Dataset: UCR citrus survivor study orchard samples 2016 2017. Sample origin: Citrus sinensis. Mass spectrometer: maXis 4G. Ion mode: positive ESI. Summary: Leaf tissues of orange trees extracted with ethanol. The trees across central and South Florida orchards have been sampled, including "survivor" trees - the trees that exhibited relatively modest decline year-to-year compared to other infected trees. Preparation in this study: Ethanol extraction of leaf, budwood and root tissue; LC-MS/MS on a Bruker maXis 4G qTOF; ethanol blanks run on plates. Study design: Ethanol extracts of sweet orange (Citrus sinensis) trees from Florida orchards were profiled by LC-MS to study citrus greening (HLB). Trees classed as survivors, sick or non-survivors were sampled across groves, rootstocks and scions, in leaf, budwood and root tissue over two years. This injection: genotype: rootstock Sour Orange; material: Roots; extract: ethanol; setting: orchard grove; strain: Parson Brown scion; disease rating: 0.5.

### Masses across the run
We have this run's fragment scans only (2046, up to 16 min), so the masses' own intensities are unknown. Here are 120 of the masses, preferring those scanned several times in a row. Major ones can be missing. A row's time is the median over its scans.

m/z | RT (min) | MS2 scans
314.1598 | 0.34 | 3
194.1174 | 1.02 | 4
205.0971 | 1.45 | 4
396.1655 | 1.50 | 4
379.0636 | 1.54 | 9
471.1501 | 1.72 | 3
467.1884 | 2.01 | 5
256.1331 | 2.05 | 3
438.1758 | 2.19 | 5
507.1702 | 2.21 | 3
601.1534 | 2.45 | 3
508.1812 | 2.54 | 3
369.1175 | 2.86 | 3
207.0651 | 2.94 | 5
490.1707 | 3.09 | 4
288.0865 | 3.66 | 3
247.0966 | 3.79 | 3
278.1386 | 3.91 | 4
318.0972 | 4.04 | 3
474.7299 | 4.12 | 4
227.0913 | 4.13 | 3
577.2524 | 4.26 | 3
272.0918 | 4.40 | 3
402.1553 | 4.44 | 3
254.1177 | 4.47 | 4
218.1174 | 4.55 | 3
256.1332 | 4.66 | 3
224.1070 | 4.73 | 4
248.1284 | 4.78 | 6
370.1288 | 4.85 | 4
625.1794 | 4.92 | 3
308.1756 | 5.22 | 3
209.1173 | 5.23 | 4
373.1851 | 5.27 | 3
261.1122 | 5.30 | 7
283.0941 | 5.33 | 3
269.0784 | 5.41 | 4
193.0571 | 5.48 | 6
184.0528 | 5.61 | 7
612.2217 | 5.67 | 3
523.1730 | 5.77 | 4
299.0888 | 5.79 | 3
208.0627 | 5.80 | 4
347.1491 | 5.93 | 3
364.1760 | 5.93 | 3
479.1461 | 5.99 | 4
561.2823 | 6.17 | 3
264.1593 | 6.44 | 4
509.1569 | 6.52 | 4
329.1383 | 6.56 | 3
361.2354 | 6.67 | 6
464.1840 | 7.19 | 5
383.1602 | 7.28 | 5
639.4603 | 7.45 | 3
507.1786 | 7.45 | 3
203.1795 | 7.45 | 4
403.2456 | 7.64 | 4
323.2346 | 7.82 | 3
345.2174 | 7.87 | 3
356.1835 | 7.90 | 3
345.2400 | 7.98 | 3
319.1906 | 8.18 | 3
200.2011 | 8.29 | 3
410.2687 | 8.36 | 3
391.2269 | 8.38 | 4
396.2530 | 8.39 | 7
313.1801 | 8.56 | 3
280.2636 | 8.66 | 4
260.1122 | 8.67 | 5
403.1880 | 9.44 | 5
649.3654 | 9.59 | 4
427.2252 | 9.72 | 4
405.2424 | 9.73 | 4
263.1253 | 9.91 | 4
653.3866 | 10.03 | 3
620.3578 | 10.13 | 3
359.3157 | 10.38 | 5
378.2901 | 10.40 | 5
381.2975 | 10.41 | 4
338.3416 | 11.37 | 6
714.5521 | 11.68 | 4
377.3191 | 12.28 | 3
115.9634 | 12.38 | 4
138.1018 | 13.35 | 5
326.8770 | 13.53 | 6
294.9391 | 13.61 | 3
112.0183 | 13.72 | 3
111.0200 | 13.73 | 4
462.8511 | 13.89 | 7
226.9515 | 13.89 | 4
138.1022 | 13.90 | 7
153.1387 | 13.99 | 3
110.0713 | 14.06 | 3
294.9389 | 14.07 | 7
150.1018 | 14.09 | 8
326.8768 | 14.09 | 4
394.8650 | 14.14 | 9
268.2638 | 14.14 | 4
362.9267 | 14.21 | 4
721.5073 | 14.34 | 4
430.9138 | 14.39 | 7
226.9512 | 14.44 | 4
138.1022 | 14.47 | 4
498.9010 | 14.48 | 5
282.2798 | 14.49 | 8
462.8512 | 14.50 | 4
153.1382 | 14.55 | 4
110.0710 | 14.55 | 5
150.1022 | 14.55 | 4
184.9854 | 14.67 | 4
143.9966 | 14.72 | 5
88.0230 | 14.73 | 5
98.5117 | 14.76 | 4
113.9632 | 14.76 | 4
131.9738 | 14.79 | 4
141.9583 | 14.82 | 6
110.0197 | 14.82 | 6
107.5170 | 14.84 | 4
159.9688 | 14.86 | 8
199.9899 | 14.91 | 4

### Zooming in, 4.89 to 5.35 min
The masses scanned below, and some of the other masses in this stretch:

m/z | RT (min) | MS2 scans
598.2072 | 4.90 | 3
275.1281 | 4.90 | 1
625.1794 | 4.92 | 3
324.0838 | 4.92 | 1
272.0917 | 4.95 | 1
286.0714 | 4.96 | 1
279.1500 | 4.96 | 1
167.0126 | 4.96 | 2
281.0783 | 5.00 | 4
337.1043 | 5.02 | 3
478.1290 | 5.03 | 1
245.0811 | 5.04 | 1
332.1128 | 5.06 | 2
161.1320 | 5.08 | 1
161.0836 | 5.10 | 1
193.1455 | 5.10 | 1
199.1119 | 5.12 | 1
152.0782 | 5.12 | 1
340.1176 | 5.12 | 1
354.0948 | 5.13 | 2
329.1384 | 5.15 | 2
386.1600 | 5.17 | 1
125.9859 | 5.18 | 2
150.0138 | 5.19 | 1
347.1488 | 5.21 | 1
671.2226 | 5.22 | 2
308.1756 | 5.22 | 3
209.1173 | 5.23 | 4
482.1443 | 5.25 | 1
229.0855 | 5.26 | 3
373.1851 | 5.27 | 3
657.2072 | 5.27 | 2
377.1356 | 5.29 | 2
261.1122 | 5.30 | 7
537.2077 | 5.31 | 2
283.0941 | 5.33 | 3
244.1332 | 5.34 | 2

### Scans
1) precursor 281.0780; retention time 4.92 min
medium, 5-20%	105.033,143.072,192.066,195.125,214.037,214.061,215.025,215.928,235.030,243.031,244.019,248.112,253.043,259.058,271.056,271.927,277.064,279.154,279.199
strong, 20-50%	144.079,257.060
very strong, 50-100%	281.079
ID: Best ion formula, uncertain: C15H14NaO4+. This ion alone may not settle the call. Much of the strong signal is not assigned to this ion.

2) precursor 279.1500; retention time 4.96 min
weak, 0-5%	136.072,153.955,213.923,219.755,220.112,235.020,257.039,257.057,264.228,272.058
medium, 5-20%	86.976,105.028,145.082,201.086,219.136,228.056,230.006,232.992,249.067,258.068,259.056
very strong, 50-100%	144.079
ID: C18H19N2O+; most likely C18H18N2O as [M+H]+. No structure assigned. This scan alone may not settle the call.
Structure candidates for C18H18N2O [M+H]+, most likely first: 0.15 N-[2-(1H-indol-3-yl)ethyl]-2-phenylacetamide, O=C(Cc1ccccc1)NCCc1c[nH]c2ccccc12 | 0.85 something else
Peaks: 144.079 C10H10N+

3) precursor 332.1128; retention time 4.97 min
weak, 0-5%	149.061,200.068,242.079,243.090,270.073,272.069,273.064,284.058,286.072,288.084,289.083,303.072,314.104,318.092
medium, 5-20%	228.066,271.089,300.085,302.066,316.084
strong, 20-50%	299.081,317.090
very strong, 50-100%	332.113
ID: C17H18NO6+; most likely C17H17NO6 as [M+H]+. No structure assigned. Class: Quinolines and derivatives.
Peaks: 228.066 C13H10NO3+ | 242.079 C14H12NO3+ | 270.073 C15H12NO4+ | 286.072 C15H12NO5+ | 288.084 C15H14NO5+ | 302.066 C15H12NO6+ | 314.104 C17H16NO5+ | 332.113 C17H18NO6+ precursor

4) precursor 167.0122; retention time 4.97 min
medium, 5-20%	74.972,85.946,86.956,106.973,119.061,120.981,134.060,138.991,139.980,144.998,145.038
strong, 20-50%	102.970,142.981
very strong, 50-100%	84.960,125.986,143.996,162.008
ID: Likely inorganic or metal-containing ion.

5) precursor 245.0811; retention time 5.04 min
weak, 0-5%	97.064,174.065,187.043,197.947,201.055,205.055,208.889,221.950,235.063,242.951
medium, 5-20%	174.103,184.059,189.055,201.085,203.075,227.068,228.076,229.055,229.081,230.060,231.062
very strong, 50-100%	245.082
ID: Best ion formula, uncertain: C14H13O4+.

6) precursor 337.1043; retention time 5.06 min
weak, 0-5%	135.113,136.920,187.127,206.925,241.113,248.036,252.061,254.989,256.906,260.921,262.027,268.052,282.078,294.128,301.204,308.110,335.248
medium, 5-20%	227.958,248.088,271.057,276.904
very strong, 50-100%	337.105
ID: Best ion formula, uncertain: C18H18NaO5+. This ion alone may not settle the call.

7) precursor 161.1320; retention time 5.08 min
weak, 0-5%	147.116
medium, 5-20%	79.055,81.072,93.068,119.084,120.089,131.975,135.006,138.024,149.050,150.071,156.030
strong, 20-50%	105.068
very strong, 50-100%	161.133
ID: Best ion formula, uncertain: C12H17+.

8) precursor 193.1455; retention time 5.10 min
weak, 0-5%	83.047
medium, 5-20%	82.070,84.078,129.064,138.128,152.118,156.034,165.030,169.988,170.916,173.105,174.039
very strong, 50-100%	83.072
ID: Small ions: 138.128 C9H16N+. Tentative formulas, best first: C10H17N4+, score 0.08.

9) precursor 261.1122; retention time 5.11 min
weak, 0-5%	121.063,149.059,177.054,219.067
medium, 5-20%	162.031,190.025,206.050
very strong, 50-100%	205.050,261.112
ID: C15H17O4+; most likely C15H16O4 as [M+H]+. No structure assigned. Class: Coumarins and derivatives.
Peaks: 205.050 C11H9O4+ | 261.112 C15H17O4+ precursor

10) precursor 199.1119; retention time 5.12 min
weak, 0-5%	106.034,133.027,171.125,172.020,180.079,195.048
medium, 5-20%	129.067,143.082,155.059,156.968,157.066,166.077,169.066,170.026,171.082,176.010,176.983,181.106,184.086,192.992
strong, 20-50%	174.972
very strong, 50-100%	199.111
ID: Best ion formula, uncertain: C14H15O+.

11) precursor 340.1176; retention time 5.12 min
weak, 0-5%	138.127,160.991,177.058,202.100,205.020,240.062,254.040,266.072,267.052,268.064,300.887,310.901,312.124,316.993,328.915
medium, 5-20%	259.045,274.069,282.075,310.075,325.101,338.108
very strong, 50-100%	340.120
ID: Best ion formula, uncertain: C19H18NO5+.

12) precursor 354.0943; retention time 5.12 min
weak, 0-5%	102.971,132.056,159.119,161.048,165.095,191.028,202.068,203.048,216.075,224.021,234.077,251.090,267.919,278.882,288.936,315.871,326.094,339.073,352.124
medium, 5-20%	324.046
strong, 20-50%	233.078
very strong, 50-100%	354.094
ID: Comes out with scan 3, and the two masses fit one molecule, C17H17NO6, as [M+H]+ there and [M+Na]+ here. That would make the ion C17H17NNaO6+.
Peaks: 233.078 C11H14NaO4+ | 234.077 C12H12NO4+ | 324.046 C15H11NNaO6+ | 354.094 C17H17NNaO6+ precursor

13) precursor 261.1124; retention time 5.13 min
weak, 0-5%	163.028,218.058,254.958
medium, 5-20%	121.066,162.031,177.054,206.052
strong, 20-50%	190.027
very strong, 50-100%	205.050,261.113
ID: C15H17O4+; most likely C15H16O4 as [M+H]+. No structure assigned. Class: Coumarins and derivatives.
Peaks: 121.066 C8H9O+ | 177.054 C10H9O3+ | 205.050 C11H9O4+ | 261.113 C15H17O4+ precursor

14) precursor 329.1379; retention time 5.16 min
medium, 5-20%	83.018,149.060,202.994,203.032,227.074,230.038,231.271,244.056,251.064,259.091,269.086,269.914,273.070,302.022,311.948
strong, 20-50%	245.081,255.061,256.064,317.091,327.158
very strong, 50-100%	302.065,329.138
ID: Best ion formula, uncertain: C19H21O5+. This ion alone may not settle the call. Much of the strong signal is not assigned to this ion.

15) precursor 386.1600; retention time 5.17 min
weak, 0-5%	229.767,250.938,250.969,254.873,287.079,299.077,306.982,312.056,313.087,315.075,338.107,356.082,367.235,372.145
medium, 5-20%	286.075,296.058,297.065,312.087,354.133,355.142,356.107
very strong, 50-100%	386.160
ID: Neutral losses: CH4O to 354.133.

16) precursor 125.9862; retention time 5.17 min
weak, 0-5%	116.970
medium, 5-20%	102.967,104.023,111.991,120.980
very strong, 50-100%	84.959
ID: Reads as calcium adduct ion (CaC3H4NO2+).

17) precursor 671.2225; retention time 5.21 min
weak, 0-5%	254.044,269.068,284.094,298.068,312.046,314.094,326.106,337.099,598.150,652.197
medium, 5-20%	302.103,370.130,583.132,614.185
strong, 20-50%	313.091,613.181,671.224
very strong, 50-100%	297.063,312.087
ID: Best ion formula, uncertain: C36H35N2O11+.
Peaks: 302.103 C16H16NO5+ | 312.087 C17H14NO5+ | 370.130 C20H20NO6+ | 583.132 C31H23N2O10+ | 613.181 C33H29N2O10+ | 671.224 C36H35N2O11+ precursor

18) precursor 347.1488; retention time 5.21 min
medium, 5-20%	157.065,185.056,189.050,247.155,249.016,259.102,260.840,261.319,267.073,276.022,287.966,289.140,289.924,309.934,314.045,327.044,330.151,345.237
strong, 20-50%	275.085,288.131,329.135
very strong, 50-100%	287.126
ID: Best ion formula, uncertain: C19H23O6+. Much of the strong signal is not assigned to this ion.

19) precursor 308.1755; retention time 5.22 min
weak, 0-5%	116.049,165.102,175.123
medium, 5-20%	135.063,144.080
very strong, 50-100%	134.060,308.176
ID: [M+H]+ of C19H21N3O, probably Evodiamide, CNc1ccccc1C(=O)N(C)CCc1c[nH]c2ccccc12.
Structure candidates for C19H21N3O [M+H]+, most likely first: 0.74 Evodiamide, CNc1ccccc1C(=O)N(C)CCc1c[nH]c2ccccc12 | 0.26 something else
Peaks: 134.060 C8H8NO+ from *C(=O)c1ccccc1NC | 144.080 C10H10N+ from *CCc1c[nH]c2ccccc12 | 308.176 C19H22N3O+ precursor

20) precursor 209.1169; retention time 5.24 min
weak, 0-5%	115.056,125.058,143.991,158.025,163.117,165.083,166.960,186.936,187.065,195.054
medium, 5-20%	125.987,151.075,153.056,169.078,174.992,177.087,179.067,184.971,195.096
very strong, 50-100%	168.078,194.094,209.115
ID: C12H17O3+; most likely C12H16O3 as [M+H]+. No structure assigned. This scan alone may not settle the call.
Structure candidates for C12H16O3 [M+H]+, most likely first: 0.23 Elemicin, C=CCc1cc(OC)c(OC)c(OC)c1 | 0.14 gamma-Asarone, C=CCc1cc(OC)c(OC)cc1OC | 0.12 alpha-Asarone, CC=Cc1cc(OC)c(OC)cc1OC | 0.03 1,3,5-trimethoxy-2-prop-2-enylbenzene, C=CCc1c(OC)cc(OC)cc1OC | 0.48 something else
Peaks: 115.056 C9H7+ | 151.075 C9H11O2+ | 153.056 C8H9O3+ | 209.115 C12H17O3+ precursor

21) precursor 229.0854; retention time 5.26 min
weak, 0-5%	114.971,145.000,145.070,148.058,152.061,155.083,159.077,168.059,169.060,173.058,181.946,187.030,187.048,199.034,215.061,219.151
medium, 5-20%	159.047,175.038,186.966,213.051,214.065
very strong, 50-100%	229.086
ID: Composition C14H13O3+; not identified further.

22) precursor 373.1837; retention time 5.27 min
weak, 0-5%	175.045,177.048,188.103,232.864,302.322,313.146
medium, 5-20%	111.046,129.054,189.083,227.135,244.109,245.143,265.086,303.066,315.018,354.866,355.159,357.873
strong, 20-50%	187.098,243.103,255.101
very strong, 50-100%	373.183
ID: Best ion formula, uncertain: C18H29O8+. This scan alone may not settle the call.

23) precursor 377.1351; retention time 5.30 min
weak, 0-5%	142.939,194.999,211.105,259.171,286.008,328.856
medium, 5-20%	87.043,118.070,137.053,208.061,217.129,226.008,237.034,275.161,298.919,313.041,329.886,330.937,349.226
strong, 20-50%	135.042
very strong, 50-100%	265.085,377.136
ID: Best ion formula, uncertain: C21H22NaO5+.
Peaks: 87.043 C4H7O2+ | 135.042 C6H8NaO2+ | 377.136 C21H22NaO5+ precursor

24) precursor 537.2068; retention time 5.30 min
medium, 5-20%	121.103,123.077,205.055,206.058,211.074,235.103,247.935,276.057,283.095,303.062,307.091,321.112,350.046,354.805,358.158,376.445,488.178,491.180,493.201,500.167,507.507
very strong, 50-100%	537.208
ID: Best ion formula, uncertain: C30H33O9+. This scan alone may not settle the call.

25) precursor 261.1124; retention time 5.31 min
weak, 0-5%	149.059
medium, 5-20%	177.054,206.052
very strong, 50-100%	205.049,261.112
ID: Composition C15H17O4+; not identified further. Class: Coumarins and derivatives.
Peaks: 177.054 C10H9O3+ | 205.049 C11H9O4+ | 261.112 C15H17O4+ precursor

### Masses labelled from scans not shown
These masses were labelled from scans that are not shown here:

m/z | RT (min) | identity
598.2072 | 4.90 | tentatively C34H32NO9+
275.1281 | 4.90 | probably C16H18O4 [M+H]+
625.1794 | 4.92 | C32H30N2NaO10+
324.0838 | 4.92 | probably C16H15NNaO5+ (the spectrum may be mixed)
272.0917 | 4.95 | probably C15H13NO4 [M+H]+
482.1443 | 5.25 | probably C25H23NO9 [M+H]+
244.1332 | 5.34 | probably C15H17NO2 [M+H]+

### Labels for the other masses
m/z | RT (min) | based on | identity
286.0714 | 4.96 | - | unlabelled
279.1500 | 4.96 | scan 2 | probably C18H18N2O [M+H]+
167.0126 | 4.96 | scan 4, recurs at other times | probably an inorganic or metal-containing ion (perhaps background, or a peak's tail)
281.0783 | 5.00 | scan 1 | tentatively C15H14NaO4+ (the spectrum may be mixed)
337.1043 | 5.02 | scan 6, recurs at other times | tentatively C18H18NaO5+ (perhaps background, or a peak's tail)
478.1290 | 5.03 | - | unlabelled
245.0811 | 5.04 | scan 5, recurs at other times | tentatively C14H13O4+ (perhaps background, or a peak's tail)
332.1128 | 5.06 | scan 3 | probably C17H17NO6 [M+H]+
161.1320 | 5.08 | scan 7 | tentatively C12H17+
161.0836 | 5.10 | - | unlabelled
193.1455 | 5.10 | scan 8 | unlabelled
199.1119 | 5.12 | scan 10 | tentatively C14H15O+
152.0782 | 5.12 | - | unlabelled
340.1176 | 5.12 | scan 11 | tentatively C19H18NO5+
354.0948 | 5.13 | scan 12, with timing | probably [M+Na]+ of the molecule that gives 332.1128 (C17H17NO6)
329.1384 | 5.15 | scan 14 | tentatively C19H21O5+ (the spectrum may be mixed)
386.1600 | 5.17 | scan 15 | unlabelled
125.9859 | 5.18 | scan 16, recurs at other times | probably a calcium adduct ion (perhaps background, or a peak's tail)
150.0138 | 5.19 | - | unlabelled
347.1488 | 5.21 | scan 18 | tentatively C19H23O6+ (the spectrum may be mixed)
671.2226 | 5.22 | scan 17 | tentatively C36H35N2O11+
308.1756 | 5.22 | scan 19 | likely Evodiamide, C19H21N3O [M+H]+
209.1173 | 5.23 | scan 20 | probably C12H16O3 [M+H]+
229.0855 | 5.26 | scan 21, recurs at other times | probably C14H13O3+ (perhaps background, or a peak's tail)
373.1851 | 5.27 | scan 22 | tentatively C18H29O8+
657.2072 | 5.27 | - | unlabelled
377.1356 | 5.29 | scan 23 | tentatively C21H22NaO5+
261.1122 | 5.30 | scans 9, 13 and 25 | probably C15H16O4 [M+H]+
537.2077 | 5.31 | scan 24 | tentatively C30H33O9+
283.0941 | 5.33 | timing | probably [M+Na]+ of the molecule that gives 261.1122 (C15H16O4)

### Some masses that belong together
- At 5.06 min, 2 masses probably come from one molecule, C17H17NO6: 332.1128 [M+H]+ and 354.0948 [M+Na]+.
- At 5.30 min, 2 masses probably come from one molecule, C15H16O4: 261.1122 [M+H]+ and 283.0941 [M+Na]+.